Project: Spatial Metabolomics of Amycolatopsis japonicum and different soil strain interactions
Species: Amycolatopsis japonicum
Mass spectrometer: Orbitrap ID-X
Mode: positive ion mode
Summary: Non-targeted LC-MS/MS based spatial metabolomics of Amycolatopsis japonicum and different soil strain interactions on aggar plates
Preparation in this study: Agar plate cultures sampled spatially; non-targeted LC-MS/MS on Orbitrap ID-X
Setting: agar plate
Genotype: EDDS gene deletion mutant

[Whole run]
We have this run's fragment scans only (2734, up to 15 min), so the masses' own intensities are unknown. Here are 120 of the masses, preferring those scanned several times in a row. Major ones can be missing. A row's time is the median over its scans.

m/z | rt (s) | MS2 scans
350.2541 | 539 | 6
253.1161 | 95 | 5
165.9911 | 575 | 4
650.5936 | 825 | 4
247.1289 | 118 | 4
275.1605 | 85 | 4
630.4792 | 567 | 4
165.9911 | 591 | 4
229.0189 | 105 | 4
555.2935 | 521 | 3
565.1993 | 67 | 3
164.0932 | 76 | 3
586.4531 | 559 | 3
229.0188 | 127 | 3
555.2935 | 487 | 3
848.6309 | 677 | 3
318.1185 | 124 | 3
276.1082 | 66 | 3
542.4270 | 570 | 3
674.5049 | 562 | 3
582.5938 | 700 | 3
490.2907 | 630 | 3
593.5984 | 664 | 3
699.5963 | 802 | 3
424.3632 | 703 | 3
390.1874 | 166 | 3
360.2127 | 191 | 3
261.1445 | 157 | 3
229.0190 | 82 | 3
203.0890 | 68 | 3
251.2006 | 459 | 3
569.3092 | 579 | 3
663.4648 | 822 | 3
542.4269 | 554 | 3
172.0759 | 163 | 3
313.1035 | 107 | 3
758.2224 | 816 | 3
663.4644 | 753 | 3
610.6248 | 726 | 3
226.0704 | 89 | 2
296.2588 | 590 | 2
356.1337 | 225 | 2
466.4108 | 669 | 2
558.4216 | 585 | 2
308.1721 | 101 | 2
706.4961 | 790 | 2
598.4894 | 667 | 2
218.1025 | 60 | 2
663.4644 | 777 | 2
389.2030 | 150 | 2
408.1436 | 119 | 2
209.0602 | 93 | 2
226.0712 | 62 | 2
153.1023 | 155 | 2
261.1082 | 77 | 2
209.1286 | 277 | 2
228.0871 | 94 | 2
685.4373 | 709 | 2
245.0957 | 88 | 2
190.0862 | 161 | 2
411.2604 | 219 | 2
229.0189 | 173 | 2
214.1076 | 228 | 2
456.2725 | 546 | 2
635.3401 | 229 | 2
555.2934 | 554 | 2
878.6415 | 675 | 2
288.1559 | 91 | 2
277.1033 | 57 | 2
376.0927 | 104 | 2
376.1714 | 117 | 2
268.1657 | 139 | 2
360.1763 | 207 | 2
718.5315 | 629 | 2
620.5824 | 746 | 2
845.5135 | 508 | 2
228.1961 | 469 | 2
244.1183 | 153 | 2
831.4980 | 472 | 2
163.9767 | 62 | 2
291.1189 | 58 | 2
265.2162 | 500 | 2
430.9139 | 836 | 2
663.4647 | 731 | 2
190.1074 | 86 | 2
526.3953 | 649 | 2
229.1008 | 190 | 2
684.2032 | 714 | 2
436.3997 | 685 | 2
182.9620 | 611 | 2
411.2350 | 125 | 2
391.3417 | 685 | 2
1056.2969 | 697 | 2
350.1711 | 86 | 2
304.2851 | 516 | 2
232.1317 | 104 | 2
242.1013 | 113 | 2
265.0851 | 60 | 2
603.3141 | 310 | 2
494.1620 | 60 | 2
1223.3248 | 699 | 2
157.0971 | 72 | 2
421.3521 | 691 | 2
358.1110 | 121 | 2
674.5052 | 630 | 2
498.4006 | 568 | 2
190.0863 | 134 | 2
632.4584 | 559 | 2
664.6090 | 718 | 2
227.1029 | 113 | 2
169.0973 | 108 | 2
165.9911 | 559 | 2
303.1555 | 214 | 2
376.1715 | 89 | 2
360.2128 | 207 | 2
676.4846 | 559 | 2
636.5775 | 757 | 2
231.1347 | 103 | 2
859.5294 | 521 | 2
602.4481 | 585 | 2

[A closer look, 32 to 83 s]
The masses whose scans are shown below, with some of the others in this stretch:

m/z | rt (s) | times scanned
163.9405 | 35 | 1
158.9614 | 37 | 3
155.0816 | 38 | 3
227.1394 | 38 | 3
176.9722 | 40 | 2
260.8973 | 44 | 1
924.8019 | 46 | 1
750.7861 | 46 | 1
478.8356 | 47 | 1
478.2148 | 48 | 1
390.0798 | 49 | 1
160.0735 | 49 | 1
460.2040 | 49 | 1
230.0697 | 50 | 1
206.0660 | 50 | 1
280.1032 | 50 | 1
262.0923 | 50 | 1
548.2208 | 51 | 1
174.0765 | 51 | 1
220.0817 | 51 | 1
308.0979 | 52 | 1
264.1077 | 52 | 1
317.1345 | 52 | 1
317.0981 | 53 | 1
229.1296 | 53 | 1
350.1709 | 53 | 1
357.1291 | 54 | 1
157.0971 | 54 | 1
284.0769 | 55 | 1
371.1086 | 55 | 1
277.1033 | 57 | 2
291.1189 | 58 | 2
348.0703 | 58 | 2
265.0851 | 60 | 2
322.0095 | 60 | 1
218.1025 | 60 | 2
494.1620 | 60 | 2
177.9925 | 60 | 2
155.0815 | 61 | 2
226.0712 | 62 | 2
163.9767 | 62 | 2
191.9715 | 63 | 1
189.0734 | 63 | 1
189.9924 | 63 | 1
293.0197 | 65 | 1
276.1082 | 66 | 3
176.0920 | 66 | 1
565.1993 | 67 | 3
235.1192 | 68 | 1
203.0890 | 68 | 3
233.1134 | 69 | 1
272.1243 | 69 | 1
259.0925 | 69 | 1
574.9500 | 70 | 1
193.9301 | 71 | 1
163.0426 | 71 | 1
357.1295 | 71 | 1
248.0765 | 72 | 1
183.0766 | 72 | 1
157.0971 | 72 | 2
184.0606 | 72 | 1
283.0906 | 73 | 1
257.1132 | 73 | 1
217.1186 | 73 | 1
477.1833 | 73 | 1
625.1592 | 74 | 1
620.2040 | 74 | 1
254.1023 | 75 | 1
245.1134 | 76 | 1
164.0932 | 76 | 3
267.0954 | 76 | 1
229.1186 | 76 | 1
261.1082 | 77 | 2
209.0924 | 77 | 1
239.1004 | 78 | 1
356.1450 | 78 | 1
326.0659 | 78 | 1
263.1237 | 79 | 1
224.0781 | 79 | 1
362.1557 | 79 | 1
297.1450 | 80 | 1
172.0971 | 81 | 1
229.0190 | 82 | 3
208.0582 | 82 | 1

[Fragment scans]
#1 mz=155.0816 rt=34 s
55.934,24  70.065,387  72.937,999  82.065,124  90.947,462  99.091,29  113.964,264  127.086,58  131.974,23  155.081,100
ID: Tentative composition C7H11N2O2+. Much of the strong signal is not assigned to this ion.

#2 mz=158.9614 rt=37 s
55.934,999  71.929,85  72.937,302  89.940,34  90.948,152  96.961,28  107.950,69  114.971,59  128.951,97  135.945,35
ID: Reads as salt cluster ion.

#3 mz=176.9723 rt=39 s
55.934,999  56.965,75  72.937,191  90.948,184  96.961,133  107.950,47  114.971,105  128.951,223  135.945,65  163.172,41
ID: Reads as inorganic or metal-containing ion.

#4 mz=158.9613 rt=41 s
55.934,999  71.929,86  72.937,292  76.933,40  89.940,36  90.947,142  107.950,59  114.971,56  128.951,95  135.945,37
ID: Reads as salt cluster ion.

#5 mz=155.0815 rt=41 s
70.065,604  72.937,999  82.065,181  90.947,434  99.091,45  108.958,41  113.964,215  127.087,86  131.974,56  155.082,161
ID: Tentative composition C7H11N2O2+. Much of the strong signal is not assigned to this ion.

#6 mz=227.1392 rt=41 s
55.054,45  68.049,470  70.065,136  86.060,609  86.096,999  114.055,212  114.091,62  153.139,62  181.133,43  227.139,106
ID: Formula C11H18N2O3, ion [M+H]+. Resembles cyclo(L-Leu-L-4-Hyp) (CC(C)CC1NC(=O)C2CC(O)CN2C1=O) but not peak for peak; possibly an isomer. (Organic acids and derivatives / Carboxylic acids and derivatives).
Peak formulas, by exact mass:
227.139 precursor
181.133 C10H17N2O+ (loss of CH2O2)
153.139 C9H17N2+ (loss of C2H2O3)
114.091 C6H12NO+
114.055 C5H8NO2+
86.096 C5H12N+
86.060 C4H8NO+
70.065 C4H8N+
68.049 C4H6N+

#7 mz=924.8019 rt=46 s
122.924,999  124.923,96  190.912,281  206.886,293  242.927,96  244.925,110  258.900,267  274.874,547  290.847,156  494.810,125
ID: Tentative composition C59H106NO6+. Much of the strong signal is not assigned to this ion.

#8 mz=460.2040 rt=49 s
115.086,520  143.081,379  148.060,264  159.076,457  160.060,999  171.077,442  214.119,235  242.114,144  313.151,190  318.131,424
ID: Tentative composition C18H30N5O9+. This ion alone may not settle the call.
Peak formulas, by exact mass:
313.151 C15H23NO6+•
242.114 C10H16N3O4+
214.119 C9H16N3O3+
171.077 C7H11N2O3+
160.060 C6H10NO4+
159.076 C6H11N2O3+
148.060 C5H10NO4+
143.081 C6H11N2O2+
115.086 C5H11N2O+

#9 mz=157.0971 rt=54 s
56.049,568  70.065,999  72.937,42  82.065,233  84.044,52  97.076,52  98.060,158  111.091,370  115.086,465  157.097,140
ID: C7H13N2O2+; most likely C7H12N2O2 as [M+H]+. No structure assigned. Class: Carboxylic acids and derivatives.
Peak formulas, by exact mass:
157.097 precursor
115.086 C5H11N2O+ (loss of C2H2O)
111.091 C6H11N2+ (loss of CH2O2)
98.060 C5H8NO+ (loss of C2H5NO)
97.076 C5H9N2+ (loss of C2H4O2)
84.044 C4H6NO+ (loss of C3H7NO)
82.065 C5H8N+ (loss of C2H5NO2)
70.065 C4H8N+ (loss of C3H5NO2)
56.049 C3H6N+

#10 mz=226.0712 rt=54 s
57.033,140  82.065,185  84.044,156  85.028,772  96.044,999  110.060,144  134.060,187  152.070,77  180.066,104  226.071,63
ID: Ion formula C10H12NO5+; adduct and structure open.
Peak formulas, by exact mass:
226.071 precursor
180.066 C9H10NO3+ (loss of CH2O2)
152.070 C8H10NO2+ (loss of C2H2O3)
134.060 C8H8NO+ (loss of C2H4O4)
110.060 C6H8NO+
96.044 C5H6NO+
85.028 C4H5O2+
84.044 C4H6NO+
82.065 C5H8N+
57.033 C3H5O+

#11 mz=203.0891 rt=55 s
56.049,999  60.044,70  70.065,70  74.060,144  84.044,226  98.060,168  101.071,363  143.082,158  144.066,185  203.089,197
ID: Low-mass fragments fit 144.066 C6H10NO3+, 143.082 C6H11N2O2+, 101.071 C4H9N2O+, 98.060 C5H8NO+, 84.044 C4H6NO+, 74.060 C3H8NO+, 70.065 C4H8N+, 60.044 C2H6NO+, 56.049 C3H6N+. Possible markers: 84.044 (glutamate or glutamine fragment).

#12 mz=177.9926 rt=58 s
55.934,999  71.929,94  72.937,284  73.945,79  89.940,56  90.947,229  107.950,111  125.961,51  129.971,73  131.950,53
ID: Reads as inorganic or metal-containing ion.

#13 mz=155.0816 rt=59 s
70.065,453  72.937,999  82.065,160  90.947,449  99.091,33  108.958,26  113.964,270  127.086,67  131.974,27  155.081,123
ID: Tentative composition C7H11N2O2+. Much of the strong signal is not assigned to this ion.

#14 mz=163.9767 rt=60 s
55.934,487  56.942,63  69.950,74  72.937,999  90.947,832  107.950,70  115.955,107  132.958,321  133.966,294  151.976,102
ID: Reads as inorganic or metal-containing ion.

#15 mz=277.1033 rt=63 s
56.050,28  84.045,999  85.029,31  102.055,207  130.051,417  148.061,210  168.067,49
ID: Putatively .gamma.-Glutamyl-L-glutamic Acid (C10H16N2O7, [M+H]+): NC(CCC(=O)NC(CCC(=O)O)C(=O)O)C(=O)O.
Peak formulas, by exact mass:
130.051 C5H8NO3+ (*C(=O)CCC(N)C(=O)O)
102.055 C4H8NO2+ (*CCC(N)C(=O)O)
85.029 C4H5O2+
84.045 C4H6NO+
56.050 C3H6N+

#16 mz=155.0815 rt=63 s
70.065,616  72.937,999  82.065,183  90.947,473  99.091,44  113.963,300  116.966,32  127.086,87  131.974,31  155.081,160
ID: Tentative composition C7H11N2O2+. Much of the strong signal is not assigned to this ion.

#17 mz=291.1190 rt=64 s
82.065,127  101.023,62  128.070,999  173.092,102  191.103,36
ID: Tentatively N-succinyl-LL-2,6-diaminopimelic acid, NC(CCCC(NC(=O)CCC(=O)O)C(=O)O)C(=O)O (C11H18N2O7, [M+H]+).
Chance of each structure for C11H18N2O7 [M+H]+:
N-succinyl-LL-2,6-diaminopimelic acid, NC(CCCC(NC(=O)CCC(=O)O)C(=O)O)C(=O)O 0.68
not listed 0.32
Peak formulas, by exact mass:
173.092 C7H13N2O3+
128.070 C6H10NO2+
101.023 C4H5O3+
82.065 C5H8N+

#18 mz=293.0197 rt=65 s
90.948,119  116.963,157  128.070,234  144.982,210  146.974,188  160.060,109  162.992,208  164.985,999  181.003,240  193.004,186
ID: Unknown.

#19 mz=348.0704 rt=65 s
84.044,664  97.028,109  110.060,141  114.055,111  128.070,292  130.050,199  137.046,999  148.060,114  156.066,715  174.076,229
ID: [M+H]+ of C10H14N5O7P; probably adenosine 5'-monophosphate, Nc1ncnc2c1ncn2C1OC(COP(=O)(O)O)C(O)C1O or a near isomer. Class: Purine nucleotides. A better scan would help confirm this.
Chance of each structure for C10H14N5O7P [M+H]+:
adenosine 5'-monophosphate, Nc1ncnc2c1ncn2C1OC(COP(=O)(O)O)C(O)C1O 0.45
2'-Adenylic acid, Nc1ncnc2c1ncn2C1OC(CO)C(O)C1OP(=O)(O)O 0.14
3'-AMP, Nc1ncnc2c1ncn2C1OC(CO)C(OP(=O)(O)O)C1O 0.13
Nc1ncnc2c1ncn2C1OC(C(O)P(=O)(O)O)C(O)C1O 0.04
not listed 0.24
Peak formulas, by exact mass:
156.066 C7H10NO3+
148.060 C5H10NO4+
137.046 C5H5N4O+
130.050 C5H8NO3+
128.070 C6H10NO2+
114.055 C5H8NO2+
110.060 C6H8NO+
97.028 C5H5O2+
84.044 C4H6NO+

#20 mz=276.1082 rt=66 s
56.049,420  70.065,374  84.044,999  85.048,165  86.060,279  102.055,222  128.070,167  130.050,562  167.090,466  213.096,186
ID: C11H18NO7+; most likely C11H17NO7 as [M+H]+. No structure assigned. Class: Carboxylic acids and derivatives.
Chance of each structure for C11H17NO7 [M+H]+:
2-[[(4R)-4-carboxypentanoyl]amino]pentanedioic acid, CC(CCC(=O)NC(CCC(=O)O)C(=O)O)C(=O)O 0.06
2-(5-carboxypentanoylamino)pentanedioic acid, O=C(O)CCCCC(=O)NC(CCC(=O)O)C(=O)O (in silico) 0.05
not listed 0.89
Peak formulas, by exact mass:
130.050 C5H8NO3+
128.070 C6H10NO2+
102.055 C4H8NO2+
86.060 C4H8NO+
84.044 C4H6NO+
70.065 C4H8N+
56.049 C3H6N+

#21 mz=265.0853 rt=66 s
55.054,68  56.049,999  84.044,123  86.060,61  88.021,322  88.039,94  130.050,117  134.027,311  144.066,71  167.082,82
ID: Tentatively CSCCC(NC(=O)CC(N)C(=O)O)C(=O)O (C9H16N2O5S, [M+H]+). A better scan would help confirm this.
Chance of each structure for C9H16N2O5S [M+H]+:
CSCCC(NC(=O)CC(N)C(=O)O)C(=O)O 0.60
Asp-Met, CSCCC(NC(=O)C(N)CC(=O)O)C(=O)O 0.03
not listed 0.37
Peak formulas, by exact mass:
167.082 C8H11N2O2+
144.066 C6H10NO3+
134.027 C4H8NO2S+
130.050 C5H8NO3+
88.039 C3H6NO2+
88.021 C3H6NS+
86.060 C4H8NO+
84.044 C4H6NO+
56.049 C3H6N+
55.054 C4H7+

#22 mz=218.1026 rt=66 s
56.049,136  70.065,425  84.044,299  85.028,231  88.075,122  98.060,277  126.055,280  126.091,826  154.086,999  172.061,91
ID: C9H16NO5+; most likely C9H15NO5 as [M+H]+. No structure assigned. Class: Carboxylic acids and derivatives.
Chance of each structure for C9H15NO5 [M+H]+:
2-morpholin-4-ylpentanedioic acid, O=C(O)CCC(C(=O)O)N1CCOCC1 0.27
not listed 0.73
Peak formulas, by exact mass:
172.061 C7H10NO4+ (loss of C2H6O)
154.086 C8H12NO2+ (loss of CH2O2 + H2O)
126.091 C7H12NO+ (loss of C2H4O4)
126.055 C6H8NO2+ (loss of C3H8O3)
98.060 C5H8NO+
88.075 C4H10NO+
85.028 C4H5O2+
84.044 C4H6NO+
70.065 C4H8N+
56.049 C3H6N+

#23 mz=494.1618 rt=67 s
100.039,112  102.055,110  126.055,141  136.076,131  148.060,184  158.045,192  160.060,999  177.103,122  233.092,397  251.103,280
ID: Tentative composition C18H28N3O13+.
Peak formulas, by exact mass:
251.103 C12H15N2O4+
233.092 C12H13N2O3+
177.103 C10H13N2O+
160.060 C6H10NO4+
158.045 C6H8NO4+
148.060 C5H10NO4+
136.076 C8H10NO+
126.055 C6H8NO2+
102.055 C4H8NO2+
100.039 C4H6NO2+

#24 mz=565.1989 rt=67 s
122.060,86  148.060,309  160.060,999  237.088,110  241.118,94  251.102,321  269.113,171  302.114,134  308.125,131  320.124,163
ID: Tentative composition C21H33N4O14+.
Peak formulas, by exact mass:
320.124 C15H18N3O5+
302.114 C15H16N3O4+
269.113 C12H17N2O5+
251.102 C12H15N2O4+
241.118 C11H17N2O4+
160.060 C6H10NO4+
148.060 C5H10NO4+
122.060 C7H8NO+

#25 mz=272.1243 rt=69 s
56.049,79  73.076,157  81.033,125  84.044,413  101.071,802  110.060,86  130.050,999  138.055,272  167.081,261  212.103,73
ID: C11H18N3O5+; most likely C11H17N3O5 as [M+H]+. No structure assigned. Class: Carboxylic acids and derivatives.
Peak formulas, by exact mass:
212.103 C9H14N3O3+ (loss of C2H4O2)
167.081 C8H11N2O2+
138.055 C7H8NO2+
130.050 C5H8NO3+
110.060 C6H8NO+
101.071 C4H9N2O+
84.044 C4H6NO+
81.033 C5H5O+
73.076 C3H9N2+
56.049 C3H6N+

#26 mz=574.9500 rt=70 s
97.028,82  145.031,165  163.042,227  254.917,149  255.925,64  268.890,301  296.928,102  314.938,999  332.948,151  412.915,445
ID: Reads as inorganic or metal-containing ion.

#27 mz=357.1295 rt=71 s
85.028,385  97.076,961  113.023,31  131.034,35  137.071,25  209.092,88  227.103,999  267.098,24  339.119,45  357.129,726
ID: Ion C15H21N2O8+; neutral C15H20N2O8, RDBE 7; structure open.
Peak formulas, by exact mass:
357.129 precursor
227.103 C10H15N2O4+
209.092 C10H13N2O3+
97.076 C5H9N2+
85.028 C4H5O2+

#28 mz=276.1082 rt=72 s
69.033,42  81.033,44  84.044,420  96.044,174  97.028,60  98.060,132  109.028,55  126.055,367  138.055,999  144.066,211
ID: Ion formula C11H18NO7+; adduct and structure open. Class: Organooxygen compounds.
Peak formulas, by exact mass:
144.066 C6H10NO3+
138.055 C7H8NO2+
126.055 C6H8NO2+
109.028 C6H5O2+
98.060 C5H8NO+
97.028 C5H5O2+
96.044 C5H6NO+
84.044 C4H6NO+
81.033 C5H5O+
69.033 C4H5O+

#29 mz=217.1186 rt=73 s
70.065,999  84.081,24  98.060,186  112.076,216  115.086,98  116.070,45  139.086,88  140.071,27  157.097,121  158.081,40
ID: C9H17N2O4+; most likely C9H16N2O4 as [M+H]+. No structure assigned.
Chance of each structure for C9H16N2O4 [M+H]+:
2,5-Bis(acetylamino)pentanoic acid, CC(=O)NCCCC(NC(C)=O)C(=O)O 0.36
5-amino-2-(diacetylamino)pentanoic acid, CC(=O)N(C(C)=O)C(CCCN)C(=O)O 0.03
not listed 0.61
Peak formulas, by exact mass:
157.097 C7H13N2O2+ (loss of C2H4O2)
139.086 C7H11N2O+ (loss of C2H6O3)
116.070 C5H10NO2+
115.086 C5H11N2O+
112.076 C6H10NO+
98.060 C5H8NO+
70.065 C4H8N+

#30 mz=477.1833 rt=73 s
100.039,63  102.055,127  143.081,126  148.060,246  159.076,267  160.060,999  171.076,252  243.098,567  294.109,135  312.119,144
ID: C18H29N4O11+; most likely C18H28N4O11 as [M+H]+. No structure assigned. Class: Carboxylic acids and derivatives.
Peak formulas, by exact mass:
312.119 C13H18N3O6+
294.109 C15H18O6+•
243.098 C10H15N2O5+
171.076 C7H11N2O3+
160.060 C6H10NO4+
159.076 C6H11N2O3+
148.060 C5H10NO4+
143.081 C6H11N2O2+
102.055 C4H8NO2+
100.039 C4H6NO2+

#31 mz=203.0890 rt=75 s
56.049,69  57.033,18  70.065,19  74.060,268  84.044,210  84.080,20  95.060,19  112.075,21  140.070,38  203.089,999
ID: Low-mass fragments fit 112.075 C6H10NO+, 95.060 C5H7N2+, 84.080 C5H10N+, 84.044 C4H6NO+, 74.060 C3H8NO+, 70.065 C4H8N+, 56.049 C3H6N+. Possible markers: 84.044 (glutamate or glutamine fragment).

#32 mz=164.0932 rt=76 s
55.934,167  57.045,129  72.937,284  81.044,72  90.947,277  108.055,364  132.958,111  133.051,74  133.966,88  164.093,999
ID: Ion formula C7H10N5+; adduct and structure open. A better scan would help confirm this.

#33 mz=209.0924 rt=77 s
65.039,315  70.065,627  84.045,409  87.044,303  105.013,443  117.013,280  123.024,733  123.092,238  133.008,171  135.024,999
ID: Ion formula C10H13N2O3+; adduct and structure open. A better scan would help confirm this.

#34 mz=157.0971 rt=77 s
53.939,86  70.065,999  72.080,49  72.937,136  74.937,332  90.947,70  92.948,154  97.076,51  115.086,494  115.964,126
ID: C7H13N2O2+; most likely C7H12N2O2 as [M+H]+. No structure assigned.
Peak formulas, by exact mass:
115.086 C5H11N2O+ (loss of C2H2O)
97.076 C5H9N2+ (loss of C2H4O2)
72.080 C4H10N+ (loss of C3H3NO2)
70.065 C4H8N+ (loss of C3H5NO2)

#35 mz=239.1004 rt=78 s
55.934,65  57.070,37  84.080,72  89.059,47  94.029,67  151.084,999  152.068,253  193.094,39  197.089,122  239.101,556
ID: Comes out with scan 29, and the two masses fit one molecule, C9H16N2O4, as [M+H]+ there and [M+Na]+ here. [M+Na]+ of C9H16N2O4: 2,5-Bis(acetylamino)pentanoic acid, CC(=O)NCCCC(NC(C)=O)C(=O)O. Class: Carboxylic acids and derivatives.
Chance of each structure for C9H16N2O4 [M+Na]+:
2,5-Bis(acetylamino)pentanoic acid, CC(=O)NCCCC(NC(C)=O)C(=O)O 0.93
not listed 0.07
Peak formulas, by exact mass:
239.101 precursor
197.089 C7H14N2NaO3+ (loss of C2H2O)
152.068 C6H11NNaO2+ (loss of C3H5NO2)
151.084 C6H12N2NaO+ (loss of C3H4O3)
94.029 C5H4NO+
89.059 C4H9O2+
84.080 C5H10N+

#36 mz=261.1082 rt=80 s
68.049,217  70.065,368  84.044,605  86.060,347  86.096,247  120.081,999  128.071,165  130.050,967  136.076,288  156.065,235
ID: C10H17N2O6+; most likely C10H16N2O6 as [M+H]+. No structure assigned. Class: Carboxylic acids and derivatives.
Peak formulas, by exact mass:
156.065 C7H10NO3+
136.076 C8H10NO+
130.050 C5H8NO3+
128.071 C6H10NO2+
120.081 C8H10N+
86.096 C5H12N+
86.060 C4H8NO+
84.044 C4H6NO+
70.065 C4H8N+
68.049 C4H6N+

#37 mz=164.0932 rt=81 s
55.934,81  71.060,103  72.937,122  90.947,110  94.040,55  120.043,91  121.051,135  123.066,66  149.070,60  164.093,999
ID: Ion formula C7H10N5+; adduct and structure open.
Peak formulas, by exact mass:
164.093 precursor
149.070 C6H7N5+•
123.066 C5H7N4+ (loss of C2H3N)
121.051 C5H5N4+ (loss of C2H5N)
120.043 C5H4N4+•
94.040 C4H4N3+ (loss of C3H6N2)
71.060 C3H7N2+ (loss of C4H3N3)

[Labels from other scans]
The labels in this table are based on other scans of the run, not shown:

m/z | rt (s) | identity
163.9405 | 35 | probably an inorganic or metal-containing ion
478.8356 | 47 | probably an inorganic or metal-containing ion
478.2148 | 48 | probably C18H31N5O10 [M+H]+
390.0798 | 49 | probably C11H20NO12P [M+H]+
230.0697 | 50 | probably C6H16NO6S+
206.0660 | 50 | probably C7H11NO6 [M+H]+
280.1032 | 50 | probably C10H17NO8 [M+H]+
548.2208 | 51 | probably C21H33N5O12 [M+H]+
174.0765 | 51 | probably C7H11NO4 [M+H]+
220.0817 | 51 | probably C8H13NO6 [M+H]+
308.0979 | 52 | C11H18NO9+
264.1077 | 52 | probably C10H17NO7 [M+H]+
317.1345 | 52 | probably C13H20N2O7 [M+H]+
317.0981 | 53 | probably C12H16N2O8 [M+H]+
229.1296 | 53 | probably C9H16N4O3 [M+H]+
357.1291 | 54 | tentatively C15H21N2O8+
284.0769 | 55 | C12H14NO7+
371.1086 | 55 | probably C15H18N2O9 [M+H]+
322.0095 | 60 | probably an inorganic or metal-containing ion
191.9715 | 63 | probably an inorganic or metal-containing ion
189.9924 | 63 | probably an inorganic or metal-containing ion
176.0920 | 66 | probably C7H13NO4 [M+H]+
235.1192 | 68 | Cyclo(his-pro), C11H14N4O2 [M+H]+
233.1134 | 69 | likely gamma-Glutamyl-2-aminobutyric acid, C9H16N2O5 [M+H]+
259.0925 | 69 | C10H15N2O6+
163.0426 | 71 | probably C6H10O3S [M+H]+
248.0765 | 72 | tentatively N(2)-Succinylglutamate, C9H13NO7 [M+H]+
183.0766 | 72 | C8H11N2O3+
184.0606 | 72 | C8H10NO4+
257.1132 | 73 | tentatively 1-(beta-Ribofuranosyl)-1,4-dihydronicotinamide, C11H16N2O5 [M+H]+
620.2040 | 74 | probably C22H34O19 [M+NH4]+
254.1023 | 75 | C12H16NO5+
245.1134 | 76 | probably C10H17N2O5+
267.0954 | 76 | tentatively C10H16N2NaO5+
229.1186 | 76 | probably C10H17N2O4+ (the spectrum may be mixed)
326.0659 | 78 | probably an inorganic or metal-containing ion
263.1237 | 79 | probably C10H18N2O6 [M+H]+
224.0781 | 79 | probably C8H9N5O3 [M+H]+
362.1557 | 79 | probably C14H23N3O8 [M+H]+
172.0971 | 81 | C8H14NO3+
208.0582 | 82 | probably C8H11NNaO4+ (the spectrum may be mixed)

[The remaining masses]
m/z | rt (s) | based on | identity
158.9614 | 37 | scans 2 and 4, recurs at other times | probably a salt cluster ion (perhaps background, or a peak's tail)
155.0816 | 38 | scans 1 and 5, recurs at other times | tentatively C7H11N2O2+ (the spectrum may be mixed) (perhaps background, or a peak's tail)
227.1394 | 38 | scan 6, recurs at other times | tentatively cyclo(L-Leu-L-4-Hyp) or an isomer, C11H18N2O3 [M+H]+ (perhaps background, or a peak's tail)
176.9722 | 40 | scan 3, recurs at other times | probably an inorganic or metal-containing ion (perhaps background, or a peak's tail)
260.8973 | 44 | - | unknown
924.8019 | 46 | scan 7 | tentatively C59H106NO6+ (the spectrum may be mixed)
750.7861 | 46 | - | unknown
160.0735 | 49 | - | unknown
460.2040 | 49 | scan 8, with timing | probably [M+H-H2O]+ of the molecule that gives 478.2148 (C18H31N5O10)
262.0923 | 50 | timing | probably [M+H-H2O]+ of the molecule that gives 280.1032 (C10H17NO8)
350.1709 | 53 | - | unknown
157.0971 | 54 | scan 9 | probably C7H12N2O2 [M+H]+
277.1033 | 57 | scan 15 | putatively .gamma.-Glutamyl-L-glutamic Acid, C10H16N2O7 [M+H]+
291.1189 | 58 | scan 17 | tentatively N-succinyl-LL-2,6-diaminopimelic acid, C11H18N2O7 [M+H]+
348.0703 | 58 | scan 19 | likely adenosine 5'-monophosphate or an isomer, C10H14N5O7P [M+H]+
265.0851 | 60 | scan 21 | tentatively CSCCC(NC(=O)CC(N)C(=O)O)C(=O)O, C9H16N2O5S [M+H]+
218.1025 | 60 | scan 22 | probably C9H15NO5 [M+H]+
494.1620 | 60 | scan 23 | tentatively C18H28N3O13+
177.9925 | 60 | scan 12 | probably an inorganic or metal-containing ion
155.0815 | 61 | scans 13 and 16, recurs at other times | tentatively C7H11N2O2+ (the spectrum may be mixed) (perhaps background, or a peak's tail)
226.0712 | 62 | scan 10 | C10H12NO5+
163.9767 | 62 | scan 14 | probably an inorganic or metal-containing ion
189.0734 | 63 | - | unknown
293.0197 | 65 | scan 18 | unknown
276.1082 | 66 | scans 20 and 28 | probably C11H17NO7 [M+H]+
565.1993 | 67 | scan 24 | tentatively C21H33N4O14+
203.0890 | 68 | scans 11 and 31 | unknown
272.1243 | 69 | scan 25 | probably C11H17N3O5 [M+H]+
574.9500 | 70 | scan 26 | probably an inorganic or metal-containing ion
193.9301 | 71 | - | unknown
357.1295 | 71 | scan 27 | C15H21N2O8+
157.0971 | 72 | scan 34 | probably C7H12N2O2 [M+H]+
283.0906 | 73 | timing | probably [M+Na]+ of the molecule that gives 261.1082 (C10H16N2O6)
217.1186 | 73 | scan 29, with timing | probably [M+H]+ of the molecule that gives 239.1004 (2,5-Bis(acetylamino)pentanoic acid)
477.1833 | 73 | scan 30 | probably C18H28N4O11 [M+H]+
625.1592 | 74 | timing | probably [M+Na]+ of the molecule that gives 620.2040 (C22H34O19)
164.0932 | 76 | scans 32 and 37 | probably C7H10N5+
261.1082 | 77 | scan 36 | probably C10H16N2O6 [M+H]+
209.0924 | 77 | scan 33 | probably C10H13N2O3+
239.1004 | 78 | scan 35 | 2,5-Bis(acetylamino)pentanoic acid, C9H16N2O4 [M+Na]+
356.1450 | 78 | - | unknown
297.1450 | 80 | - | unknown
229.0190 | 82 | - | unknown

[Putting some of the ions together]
- At 48 s, 2 masses probably come from one molecule, C18H31N5O10: 478.2148 [M+H]+ and 460.2040 [M+H-H2O]+.
- At 50 s, 2 masses probably come from one molecule, C10H17NO8: 280.1032 [M+H]+ and 262.0923 [M+H-H2O]+.
- At 74 s, 2 masses probably come from one molecule, C22H34O19: 620.2040 [M+NH4]+ and 625.1592 [M+Na]+.
- At 77 s, 2 masses probably come from one molecule, C10H16N2O6: 261.1082 [M+H]+ and 283.0906 [M+Na]+.
- At 78 s, 2 masses probably come from one molecule, 2,5-Bis(acetylamino)pentanoic acid (C9H16N2O4): 239.1004 [M+Na]+ and 217.1186 [M+H]+.